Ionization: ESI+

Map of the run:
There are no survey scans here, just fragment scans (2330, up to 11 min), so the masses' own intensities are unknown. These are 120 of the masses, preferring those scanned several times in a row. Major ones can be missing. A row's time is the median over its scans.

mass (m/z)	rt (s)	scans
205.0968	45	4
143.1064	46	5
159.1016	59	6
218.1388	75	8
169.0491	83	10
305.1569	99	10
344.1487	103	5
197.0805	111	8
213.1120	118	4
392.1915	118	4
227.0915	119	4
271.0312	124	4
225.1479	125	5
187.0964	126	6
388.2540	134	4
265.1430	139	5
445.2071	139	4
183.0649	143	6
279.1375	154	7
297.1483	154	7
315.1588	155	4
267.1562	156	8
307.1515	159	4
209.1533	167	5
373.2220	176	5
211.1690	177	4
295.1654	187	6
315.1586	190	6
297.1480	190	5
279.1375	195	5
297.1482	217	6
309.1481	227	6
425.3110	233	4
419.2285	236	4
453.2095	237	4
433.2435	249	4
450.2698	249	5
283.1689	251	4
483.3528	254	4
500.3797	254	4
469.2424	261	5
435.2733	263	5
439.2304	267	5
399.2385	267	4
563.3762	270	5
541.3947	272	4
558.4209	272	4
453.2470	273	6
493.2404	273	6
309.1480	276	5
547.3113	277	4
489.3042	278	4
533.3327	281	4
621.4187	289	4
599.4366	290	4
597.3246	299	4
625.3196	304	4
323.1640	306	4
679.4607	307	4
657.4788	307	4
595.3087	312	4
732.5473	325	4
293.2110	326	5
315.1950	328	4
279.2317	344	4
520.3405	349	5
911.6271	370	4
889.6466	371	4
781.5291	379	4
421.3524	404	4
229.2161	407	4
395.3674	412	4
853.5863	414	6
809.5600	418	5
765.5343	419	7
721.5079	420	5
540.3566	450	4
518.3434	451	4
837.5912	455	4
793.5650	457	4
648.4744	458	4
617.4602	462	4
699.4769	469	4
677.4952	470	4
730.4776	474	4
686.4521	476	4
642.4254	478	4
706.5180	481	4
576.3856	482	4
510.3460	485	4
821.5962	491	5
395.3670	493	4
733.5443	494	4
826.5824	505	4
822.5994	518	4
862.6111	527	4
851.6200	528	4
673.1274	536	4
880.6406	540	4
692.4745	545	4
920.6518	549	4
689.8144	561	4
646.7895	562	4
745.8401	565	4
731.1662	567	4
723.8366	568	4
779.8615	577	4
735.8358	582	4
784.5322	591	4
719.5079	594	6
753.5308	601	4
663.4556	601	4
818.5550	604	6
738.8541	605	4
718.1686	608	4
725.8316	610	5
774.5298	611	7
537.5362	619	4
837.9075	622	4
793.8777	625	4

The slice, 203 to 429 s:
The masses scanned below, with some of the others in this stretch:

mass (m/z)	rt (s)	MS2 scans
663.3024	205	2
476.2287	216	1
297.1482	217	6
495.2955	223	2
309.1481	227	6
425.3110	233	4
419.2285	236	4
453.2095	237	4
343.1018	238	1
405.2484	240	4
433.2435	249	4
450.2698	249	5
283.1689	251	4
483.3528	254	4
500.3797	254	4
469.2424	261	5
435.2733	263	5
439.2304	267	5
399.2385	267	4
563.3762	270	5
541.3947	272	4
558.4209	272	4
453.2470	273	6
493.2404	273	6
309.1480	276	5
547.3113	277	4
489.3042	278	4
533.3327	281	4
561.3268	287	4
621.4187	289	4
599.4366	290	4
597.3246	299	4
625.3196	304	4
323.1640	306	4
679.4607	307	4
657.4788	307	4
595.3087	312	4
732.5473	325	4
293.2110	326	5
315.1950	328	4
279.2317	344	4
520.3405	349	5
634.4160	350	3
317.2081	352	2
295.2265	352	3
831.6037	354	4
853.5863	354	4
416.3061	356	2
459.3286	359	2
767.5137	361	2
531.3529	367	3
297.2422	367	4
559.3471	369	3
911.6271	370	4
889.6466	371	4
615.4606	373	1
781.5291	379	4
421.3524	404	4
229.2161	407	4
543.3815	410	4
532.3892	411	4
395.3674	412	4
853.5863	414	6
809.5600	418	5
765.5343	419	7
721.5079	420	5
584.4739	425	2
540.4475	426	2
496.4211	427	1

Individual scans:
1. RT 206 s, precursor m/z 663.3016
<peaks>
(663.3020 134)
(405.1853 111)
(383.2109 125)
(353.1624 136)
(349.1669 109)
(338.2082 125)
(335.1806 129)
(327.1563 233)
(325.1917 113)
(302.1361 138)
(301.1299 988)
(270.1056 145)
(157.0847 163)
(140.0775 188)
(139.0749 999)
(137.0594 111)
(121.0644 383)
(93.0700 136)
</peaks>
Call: Fragments with one fitting formula: 121.0644 C8H9O+, 93.0700 C7H9+.

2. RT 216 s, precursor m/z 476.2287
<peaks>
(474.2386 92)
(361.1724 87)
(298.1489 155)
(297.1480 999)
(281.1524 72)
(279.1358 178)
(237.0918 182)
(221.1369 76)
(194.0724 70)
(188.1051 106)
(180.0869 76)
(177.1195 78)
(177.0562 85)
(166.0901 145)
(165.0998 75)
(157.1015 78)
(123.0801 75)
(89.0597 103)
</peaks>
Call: Fragments with one fitting formula: 157.1015 C12H13+, 123.0801 C8H11O+, 89.0597 C4H9O2+.

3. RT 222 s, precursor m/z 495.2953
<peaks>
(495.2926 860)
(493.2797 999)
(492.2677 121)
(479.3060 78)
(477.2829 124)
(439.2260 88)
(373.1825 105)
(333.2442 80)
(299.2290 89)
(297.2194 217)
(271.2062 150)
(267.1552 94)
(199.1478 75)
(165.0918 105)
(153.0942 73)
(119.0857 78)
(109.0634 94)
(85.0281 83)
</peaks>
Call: Precursor loses H2O to 477.2829. Fragments with one fitting formula: 119.0857 C9H11+, 85.0281 C4H5O2+.

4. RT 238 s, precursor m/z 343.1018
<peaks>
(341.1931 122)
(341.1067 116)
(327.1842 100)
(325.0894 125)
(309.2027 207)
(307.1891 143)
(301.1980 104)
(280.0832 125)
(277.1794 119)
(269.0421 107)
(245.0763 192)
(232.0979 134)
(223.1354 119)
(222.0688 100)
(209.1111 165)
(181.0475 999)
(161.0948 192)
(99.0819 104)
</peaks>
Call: Precursor loses H2O to 325.0894.

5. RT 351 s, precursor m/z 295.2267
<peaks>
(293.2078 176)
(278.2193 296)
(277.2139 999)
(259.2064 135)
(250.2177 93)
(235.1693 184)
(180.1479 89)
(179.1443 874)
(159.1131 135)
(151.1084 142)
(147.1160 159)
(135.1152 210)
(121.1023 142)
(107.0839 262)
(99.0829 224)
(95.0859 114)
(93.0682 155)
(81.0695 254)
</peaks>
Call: Composition C18H31O3+; not identified further. A better scan would help confirm this.

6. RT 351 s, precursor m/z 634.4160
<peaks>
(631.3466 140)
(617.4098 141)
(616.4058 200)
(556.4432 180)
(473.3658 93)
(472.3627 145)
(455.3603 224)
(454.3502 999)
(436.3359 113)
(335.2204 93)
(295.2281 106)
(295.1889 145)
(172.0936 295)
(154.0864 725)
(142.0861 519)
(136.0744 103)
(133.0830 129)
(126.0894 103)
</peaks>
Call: Precursor loses H2O to 616.4058, C6H10O5 to 472.3627, C6H12O6 to 454.3502. Fragments with one fitting formula: 154.0864 C8H12NO2+, 142.0861 C7H12NO2+.

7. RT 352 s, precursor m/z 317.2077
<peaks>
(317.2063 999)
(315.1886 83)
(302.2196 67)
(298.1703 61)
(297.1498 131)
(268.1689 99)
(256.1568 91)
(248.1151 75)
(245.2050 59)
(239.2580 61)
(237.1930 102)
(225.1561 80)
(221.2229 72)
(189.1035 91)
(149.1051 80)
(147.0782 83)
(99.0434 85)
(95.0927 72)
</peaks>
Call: Ion formula probably C18H30NaO3+. A better scan would help confirm this.

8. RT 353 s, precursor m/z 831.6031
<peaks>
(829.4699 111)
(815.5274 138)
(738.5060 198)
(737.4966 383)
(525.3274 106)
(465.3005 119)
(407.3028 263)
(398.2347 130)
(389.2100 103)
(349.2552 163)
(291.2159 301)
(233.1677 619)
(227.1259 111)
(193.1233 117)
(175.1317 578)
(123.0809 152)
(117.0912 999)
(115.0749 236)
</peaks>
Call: Composition C42H87O15+; not identified further. A better scan would help confirm this.

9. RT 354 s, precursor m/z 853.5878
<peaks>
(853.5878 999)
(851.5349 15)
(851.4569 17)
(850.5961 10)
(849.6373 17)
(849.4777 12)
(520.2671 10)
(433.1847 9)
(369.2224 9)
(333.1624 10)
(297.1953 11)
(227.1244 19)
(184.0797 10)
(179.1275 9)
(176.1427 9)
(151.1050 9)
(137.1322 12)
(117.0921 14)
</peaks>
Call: Composition C42H86NaO15+; not identified further. Another ion of the same compound would help confirm this.

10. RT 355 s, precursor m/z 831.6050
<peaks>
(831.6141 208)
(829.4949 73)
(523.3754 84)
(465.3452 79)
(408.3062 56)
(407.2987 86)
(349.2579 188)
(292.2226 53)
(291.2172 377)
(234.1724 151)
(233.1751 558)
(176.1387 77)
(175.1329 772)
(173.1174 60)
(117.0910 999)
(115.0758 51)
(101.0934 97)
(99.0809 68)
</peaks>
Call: Likely CC(O)COC(C)COC(C)COC(C)COC(C)COC(C)COC(C)COC(C)COC(C)COC(C)COC(C)COC(C)COC(C)COC(C)CO (C42H86O15, [M+H]+). Likely class: Organooxygen compounds.
Peaks: 407.2987 C21H43O7+ | 349.2579 C18H37O6+ | 291.2172 C15H31O5+ | 233.1751 C12H25O4+ | 175.1329 C9H19O3+ | 173.1174 C9H17O3+ | 117.0910 C6H13O2+ | 115.0758 C6H11O2+ | 99.0809 C6H11O+
Chance of each structure for C42H86O15 [M+H]+: CC(O)COC(C)COC(C)COC(C)COC(C)COC(C)COC(C)COC(C)COC(C)COC(C)COC(C)COC(C)COC(C)COC(C)CO 0.74 | something else 0.26

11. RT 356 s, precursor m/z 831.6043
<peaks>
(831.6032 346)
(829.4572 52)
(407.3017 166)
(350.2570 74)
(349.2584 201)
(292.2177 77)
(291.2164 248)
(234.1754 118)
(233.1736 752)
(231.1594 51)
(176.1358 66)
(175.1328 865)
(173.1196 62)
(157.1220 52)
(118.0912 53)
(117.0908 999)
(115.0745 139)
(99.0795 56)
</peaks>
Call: Likely CC(O)COC(C)COC(C)COC(C)COC(C)COC(C)COC(C)COC(C)COC(C)COC(C)COC(C)COC(C)COC(C)COC(C)CO (C42H86O15, [M+H]+). Likely class: Organooxygen compounds.
Peaks: 831.6032 C42H87O15+ (precursor) | 349.2584 C18H37O6+ | 291.2164 C15H31O5+ | 233.1736 C12H25O4+ | 231.1594 C12H23O4+ | 175.1328 C9H19O3+ | 157.1220 C9H17O2+ | 117.0908 C6H13O2+ | 115.0745 C6H11O2+ | 99.0795 C6H11O+
Chance of each structure for C42H86O15 [M+H]+: CC(O)COC(C)COC(C)COC(C)COC(C)COC(C)COC(C)COC(C)COC(C)COC(C)COC(C)COC(C)COC(C)COC(C)CO 0.74 | something else 0.26

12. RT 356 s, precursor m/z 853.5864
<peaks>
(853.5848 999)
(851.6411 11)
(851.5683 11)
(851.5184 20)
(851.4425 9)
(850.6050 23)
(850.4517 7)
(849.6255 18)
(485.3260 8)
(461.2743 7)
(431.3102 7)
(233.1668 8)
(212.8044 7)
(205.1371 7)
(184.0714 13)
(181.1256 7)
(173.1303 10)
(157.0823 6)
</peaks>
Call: Elutes with scan 10, and together they fit one molecule, C42H86O15, as [M+H]+ there and [M+Na]+ here. Without that clue: Not annotated.

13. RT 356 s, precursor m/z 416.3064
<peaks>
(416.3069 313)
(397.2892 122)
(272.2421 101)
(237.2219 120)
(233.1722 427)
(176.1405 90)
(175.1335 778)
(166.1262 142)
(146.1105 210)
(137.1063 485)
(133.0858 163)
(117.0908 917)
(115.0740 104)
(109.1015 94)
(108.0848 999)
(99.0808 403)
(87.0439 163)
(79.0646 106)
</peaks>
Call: Fragments with one fitting formula: 137.1063 C8H13N2+, 133.0858 C6H13O3+, 117.0908 C6H13O2+, 109.1015 C8H13+, 99.0808 C6H11O+, 87.0439 C4H7O2+. Commonly read as 133.0858 (polyethylene glycol unit), though other structures fit.

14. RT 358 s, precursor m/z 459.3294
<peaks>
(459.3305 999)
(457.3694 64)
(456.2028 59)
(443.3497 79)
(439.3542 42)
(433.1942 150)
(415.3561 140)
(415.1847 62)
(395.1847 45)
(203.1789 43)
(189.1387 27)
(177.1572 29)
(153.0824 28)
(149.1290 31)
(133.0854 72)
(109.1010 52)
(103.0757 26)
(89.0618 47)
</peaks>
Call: Ion formula probably C23H48NaO7+. Another ion of the same compound would help confirm this.

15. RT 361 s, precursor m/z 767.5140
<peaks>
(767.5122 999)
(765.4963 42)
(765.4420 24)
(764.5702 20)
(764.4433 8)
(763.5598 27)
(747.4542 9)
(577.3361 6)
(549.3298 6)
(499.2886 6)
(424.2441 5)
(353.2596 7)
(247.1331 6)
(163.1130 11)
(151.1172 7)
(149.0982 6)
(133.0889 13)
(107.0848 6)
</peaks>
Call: Ion formula probably C37H76NaO14+. Another ion of the same compound would help confirm this.

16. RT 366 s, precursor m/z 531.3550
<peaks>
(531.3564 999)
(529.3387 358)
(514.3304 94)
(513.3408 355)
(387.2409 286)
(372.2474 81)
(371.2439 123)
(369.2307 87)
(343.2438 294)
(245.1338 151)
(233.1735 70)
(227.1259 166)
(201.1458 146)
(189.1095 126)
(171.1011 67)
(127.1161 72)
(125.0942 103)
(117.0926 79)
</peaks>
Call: Fragments with one fitting formula: 171.1011 C9H15O3+.

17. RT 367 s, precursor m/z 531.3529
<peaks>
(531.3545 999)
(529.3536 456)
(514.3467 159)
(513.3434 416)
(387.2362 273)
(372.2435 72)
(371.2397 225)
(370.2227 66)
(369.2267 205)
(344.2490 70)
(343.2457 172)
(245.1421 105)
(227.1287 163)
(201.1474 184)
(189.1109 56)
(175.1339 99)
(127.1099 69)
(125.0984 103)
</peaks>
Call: No annotation.

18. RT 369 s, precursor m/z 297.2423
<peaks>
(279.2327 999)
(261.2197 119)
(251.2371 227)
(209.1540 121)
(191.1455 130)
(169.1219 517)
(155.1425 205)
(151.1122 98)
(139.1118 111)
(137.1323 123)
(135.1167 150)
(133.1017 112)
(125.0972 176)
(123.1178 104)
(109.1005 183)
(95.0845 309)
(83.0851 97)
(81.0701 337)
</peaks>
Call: Composition C18H33O3+; not identified further.
Peaks: 261.2197 C18H29O+ | 251.2371 C17H31O+ | 209.1540 C13H21O2+ | 169.1219 C10H17O2+ | 155.1425 C10H19O+ | 151.1122 C10H15O+ | 139.1118 C9H15O+ | 137.1323 C10H17+ | 135.1167 C10H15+ | 133.1017 C10H13+ | 109.1005 C8H13+ | 95.0845 C7H11+ | 83.0851 C6H11+ | 81.0701 C6H9+

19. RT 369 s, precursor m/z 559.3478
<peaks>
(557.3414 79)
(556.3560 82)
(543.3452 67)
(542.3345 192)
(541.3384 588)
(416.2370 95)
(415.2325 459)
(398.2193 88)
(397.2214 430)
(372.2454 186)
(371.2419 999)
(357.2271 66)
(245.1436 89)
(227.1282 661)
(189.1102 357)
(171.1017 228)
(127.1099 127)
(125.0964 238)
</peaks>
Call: Ion formula probably C29H51O10+.
Peaks: 541.3384 C29H49O9+ | 415.2325 C21H35O8+ | 397.2214 C21H33O7+ | 371.2419 C20H35O6+ | 357.2271 C19H33O6+ | 227.1282 C12H19O4+ | 171.1017 C9H15O3+ | 125.0964 C8H13O+

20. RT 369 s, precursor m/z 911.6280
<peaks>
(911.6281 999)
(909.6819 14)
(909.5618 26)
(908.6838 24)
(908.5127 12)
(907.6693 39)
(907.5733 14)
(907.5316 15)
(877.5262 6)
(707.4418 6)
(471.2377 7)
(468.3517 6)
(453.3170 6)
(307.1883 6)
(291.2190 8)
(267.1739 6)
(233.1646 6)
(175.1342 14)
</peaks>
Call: Ion formula probably C45H92NaO16+. Another ion of the same compound would help confirm this.

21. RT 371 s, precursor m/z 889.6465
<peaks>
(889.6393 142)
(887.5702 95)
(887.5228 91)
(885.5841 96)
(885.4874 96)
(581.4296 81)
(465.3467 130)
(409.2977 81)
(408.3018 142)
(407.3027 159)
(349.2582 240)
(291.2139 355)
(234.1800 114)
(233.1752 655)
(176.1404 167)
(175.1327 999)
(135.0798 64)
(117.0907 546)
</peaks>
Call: Tentatively CC(O)COC(C)COC(C)COC(C)COC(C)COC(C)COC(C)COC(C)COC(C)COC(C)COC(C)COC(C)COC(C)COC(C)COC(C)CO (C45H92O16, [M+H]+). A better scan would help confirm this.
Peaks: 889.6393 C45H93O16+ (precursor) | 408.3018 C28H40O2+• | 349.2582 C18H37O6+ | 233.1752 C12H25O4+ | 175.1327 C9H19O3+ | 135.0798 C9H11O+ | 117.0907 C6H13O2+
Chance of each structure for C45H92O16 [M+H]+: CC(O)COC(C)COC(C)COC(C)COC(C)COC(C)COC(C)COC(C)COC(C)COC(C)COC(C)COC(C)COC(C)COC(C)COC(C)CO 0.65 | something else 0.35

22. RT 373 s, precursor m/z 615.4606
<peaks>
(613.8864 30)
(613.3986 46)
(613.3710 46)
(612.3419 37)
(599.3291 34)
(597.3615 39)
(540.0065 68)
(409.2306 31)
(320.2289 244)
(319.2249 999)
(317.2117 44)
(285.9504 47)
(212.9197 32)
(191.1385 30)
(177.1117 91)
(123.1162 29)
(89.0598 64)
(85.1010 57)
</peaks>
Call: Ion formula probably C36H64NaO6+. A better scan would help confirm this.
Peaks: 317.2117 C20H29O3+ | 85.1010 C6H13+

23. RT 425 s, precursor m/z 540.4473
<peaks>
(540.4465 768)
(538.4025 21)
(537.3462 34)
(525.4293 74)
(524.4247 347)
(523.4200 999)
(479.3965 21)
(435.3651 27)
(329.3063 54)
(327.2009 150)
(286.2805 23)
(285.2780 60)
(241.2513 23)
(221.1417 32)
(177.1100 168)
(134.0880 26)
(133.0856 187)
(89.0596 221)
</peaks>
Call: Tentatively CCCCCCCCCCCCCCOCCOCCOCCOCCOCCOCCOCCO or a related isomer (C28H58O8, [M+NH4]+).
Peaks: 540.4465 C28H62NO8+ (precursor) | 523.4200 C28H59O8+ | 327.2009 C14H31O8+ | 285.2780 C18H37O2+

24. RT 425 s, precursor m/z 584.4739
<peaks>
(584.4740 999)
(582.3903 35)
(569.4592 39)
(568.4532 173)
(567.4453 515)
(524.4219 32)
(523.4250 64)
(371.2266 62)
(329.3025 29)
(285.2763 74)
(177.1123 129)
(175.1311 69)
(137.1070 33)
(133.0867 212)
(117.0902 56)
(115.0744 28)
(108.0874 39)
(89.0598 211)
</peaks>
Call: Tentatively CCCCCCCCCCCCCCOCCOCCOCCOCCOCCOCCOCCOCCO or a related isomer (C30H62O9, [M+NH4]+). A better scan would help confirm this.
Peaks: 584.4740 C30H66NO9+ (precursor) | 567.4453 C30H63O9+ | 371.2266 C16H35O9+ | 177.1123 C8H17O4+ | 117.0902 C6H13O2+ | 115.0744 C6H11O2+ | 89.0598 C4H9O2+

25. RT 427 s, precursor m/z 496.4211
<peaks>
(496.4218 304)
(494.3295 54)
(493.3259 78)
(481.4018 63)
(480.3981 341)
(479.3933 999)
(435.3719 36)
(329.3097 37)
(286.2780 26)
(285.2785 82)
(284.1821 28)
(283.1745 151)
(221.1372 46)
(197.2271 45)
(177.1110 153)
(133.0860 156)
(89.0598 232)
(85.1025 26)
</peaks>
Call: Tentatively 3,6,9,12,15,18-Hexaoxadotriacontan-1-ol, CCCCCCCCCCCCCCOCCOCCOCCOCCOCCOCCO or a related isomer (C26H54O7, [M+NH4]+). Likely class: Organooxygen compounds.
Peaks: 496.4218 C26H58NO7+ (precursor) | 479.3933 C26H55O7+ | 283.1745 C12H27O7+

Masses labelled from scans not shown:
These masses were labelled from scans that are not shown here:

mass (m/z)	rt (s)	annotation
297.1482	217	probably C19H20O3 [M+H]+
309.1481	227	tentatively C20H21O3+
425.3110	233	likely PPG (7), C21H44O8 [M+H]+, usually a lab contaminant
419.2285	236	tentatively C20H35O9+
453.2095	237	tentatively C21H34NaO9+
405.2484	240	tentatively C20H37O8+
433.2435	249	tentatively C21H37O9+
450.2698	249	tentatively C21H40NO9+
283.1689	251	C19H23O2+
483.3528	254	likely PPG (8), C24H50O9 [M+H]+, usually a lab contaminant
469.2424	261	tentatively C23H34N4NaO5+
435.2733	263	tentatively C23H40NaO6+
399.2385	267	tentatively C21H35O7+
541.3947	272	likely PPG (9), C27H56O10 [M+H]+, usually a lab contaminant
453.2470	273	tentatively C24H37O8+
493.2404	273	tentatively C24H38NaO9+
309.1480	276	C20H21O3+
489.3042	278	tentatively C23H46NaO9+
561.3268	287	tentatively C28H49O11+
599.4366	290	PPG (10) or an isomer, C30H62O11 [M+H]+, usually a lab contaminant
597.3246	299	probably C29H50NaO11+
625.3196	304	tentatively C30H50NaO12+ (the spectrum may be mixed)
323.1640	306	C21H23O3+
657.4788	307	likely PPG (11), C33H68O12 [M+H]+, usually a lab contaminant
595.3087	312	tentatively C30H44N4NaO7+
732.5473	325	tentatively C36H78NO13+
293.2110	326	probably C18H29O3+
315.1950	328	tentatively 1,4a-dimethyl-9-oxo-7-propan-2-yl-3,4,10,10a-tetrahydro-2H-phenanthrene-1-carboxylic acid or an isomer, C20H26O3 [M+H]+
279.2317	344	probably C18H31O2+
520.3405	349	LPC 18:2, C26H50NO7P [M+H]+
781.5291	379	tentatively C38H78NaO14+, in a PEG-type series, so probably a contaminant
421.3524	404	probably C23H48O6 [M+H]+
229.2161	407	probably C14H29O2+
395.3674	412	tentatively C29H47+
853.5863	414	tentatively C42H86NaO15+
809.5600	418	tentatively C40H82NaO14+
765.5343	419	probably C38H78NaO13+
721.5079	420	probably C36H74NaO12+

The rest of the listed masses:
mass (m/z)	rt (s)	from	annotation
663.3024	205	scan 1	not assigned
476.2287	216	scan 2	not assigned
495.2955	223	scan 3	not assigned
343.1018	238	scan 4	not assigned
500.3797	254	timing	probably [M+NH4]+ of the molecule that gives 483.3528 (likely PPG (8)), usually a lab contaminant
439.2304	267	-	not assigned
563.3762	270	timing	probably [M+Na]+ of the molecule that gives 541.3947 (likely PPG (9)), usually a lab contaminant
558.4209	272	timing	probably [M+NH4]+ of the molecule that gives 541.3947 (likely PPG (9)), usually a lab contaminant
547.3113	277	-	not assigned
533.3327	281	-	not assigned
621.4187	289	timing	probably [M+Na]+ of the molecule that gives 599.4366 (PPG (10) or an isomer), usually a lab contaminant
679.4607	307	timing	probably [M+Na]+ of the molecule that gives 657.4788 (likely PPG (11)), usually a lab contaminant
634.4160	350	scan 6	not assigned
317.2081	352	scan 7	tentatively C18H30NaO3+
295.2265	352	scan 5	probably C18H31O3+
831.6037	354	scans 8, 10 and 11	likely CC(O)COC(C)COC(C)COC(C)COC(C)COC(C)COC(C)COC(C)COC(C)COC(C)COC(C)COC(C)COC(C)COC(C)CO, C42H86O15 [M+H]+, usually a lab contaminant
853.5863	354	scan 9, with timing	probably [M+Na]+ of the molecule that gives 831.6037 (C42H86O15), usually a lab contaminant
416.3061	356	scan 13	not assigned
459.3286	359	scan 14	tentatively C23H48NaO7+, in a PEG-type series, so probably a contaminant
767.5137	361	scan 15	tentatively C37H76NaO14+, in a PEG-type series, so probably a contaminant
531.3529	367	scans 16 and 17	not assigned
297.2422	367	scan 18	C18H33O3+
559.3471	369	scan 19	tentatively C29H51O10+
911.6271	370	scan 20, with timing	probably [M+Na]+ of the molecule that gives 889.6466 (C45H92O16), usually a lab contaminant
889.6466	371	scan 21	tentatively CC(O)COC(C)COC(C)COC(C)COC(C)COC(C)COC(C)COC(C)COC(C)COC(C)COC(C)COC(C)COC(C)COC(C)COC(C)CO, C45H92O16 [M+H]+, usually a lab contaminant
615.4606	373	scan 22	tentatively C36H64NaO6+
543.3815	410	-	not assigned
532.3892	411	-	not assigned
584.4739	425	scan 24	tentatively CCCCCCCCCCCCCCOCCOCCOCCOCCOCCOCCOCCOCCO or an isomer, C30H62O9 [M+NH4]+, usually a lab contaminant
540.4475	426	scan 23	tentatively CCCCCCCCCCCCCCOCCOCCOCCOCCOCCOCCOCCO or an isomer, C28H58O8 [M+NH4]+, usually a lab contaminant
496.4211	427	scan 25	tentatively 3,6,9,12,15,18-Hexaoxadotriacontan-1-ol or an isomer, C26H54O7 [M+NH4]+, usually a lab contaminant

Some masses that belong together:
- At 254 s, 2 masses probably come from one molecule, likely PPG (8) (C24H50O9), usually a lab contaminant: 483.3528 [M+H]+ and 500.3797 [M+NH4]+.
- At 272 s, 3 masses probably come from one molecule, likely PPG (9) (C27H56O10), usually a lab contaminant: 541.3947 [M+H]+, 563.3762 [M+Na]+ and 558.4209 [M+NH4]+.
- At 290 s, 2 masses probably come from one molecule, PPG (10) or an isomer (C30H62O11), usually a lab contaminant: 599.4366 [M+H]+ and 621.4187 [M+Na]+.
- At 307 s, 2 masses probably come from one molecule, likely PPG (11) (C33H68O12), usually a lab contaminant: 657.4788 [M+H]+ and 679.4607 [M+Na]+.
- At 354 s, 2 masses probably come from one molecule, likely CC(O)COC(C)COC(C)COC(C)COC(C)COC(C)COC(C)COC(C)COC(C)COC(C)COC(C)COC(C)COC(C)COC(C)CO (C42H86O15), usually a lab contaminant: 831.6037 [M+H]+ and 853.5863 [M+Na]+.
- At 371 s, 2 masses probably come from one molecule, tentatively CC(O)COC(C)COC(C)COC(C)COC(C)COC(C)COC(C)COC(C)COC(C)COC(C)COC(C)COC(C)COC(C)COC(C)COC(C)CO (C45H92O16), usually a lab contaminant: 889.6466 [M+H]+ and 911.6271 [M+Na]+.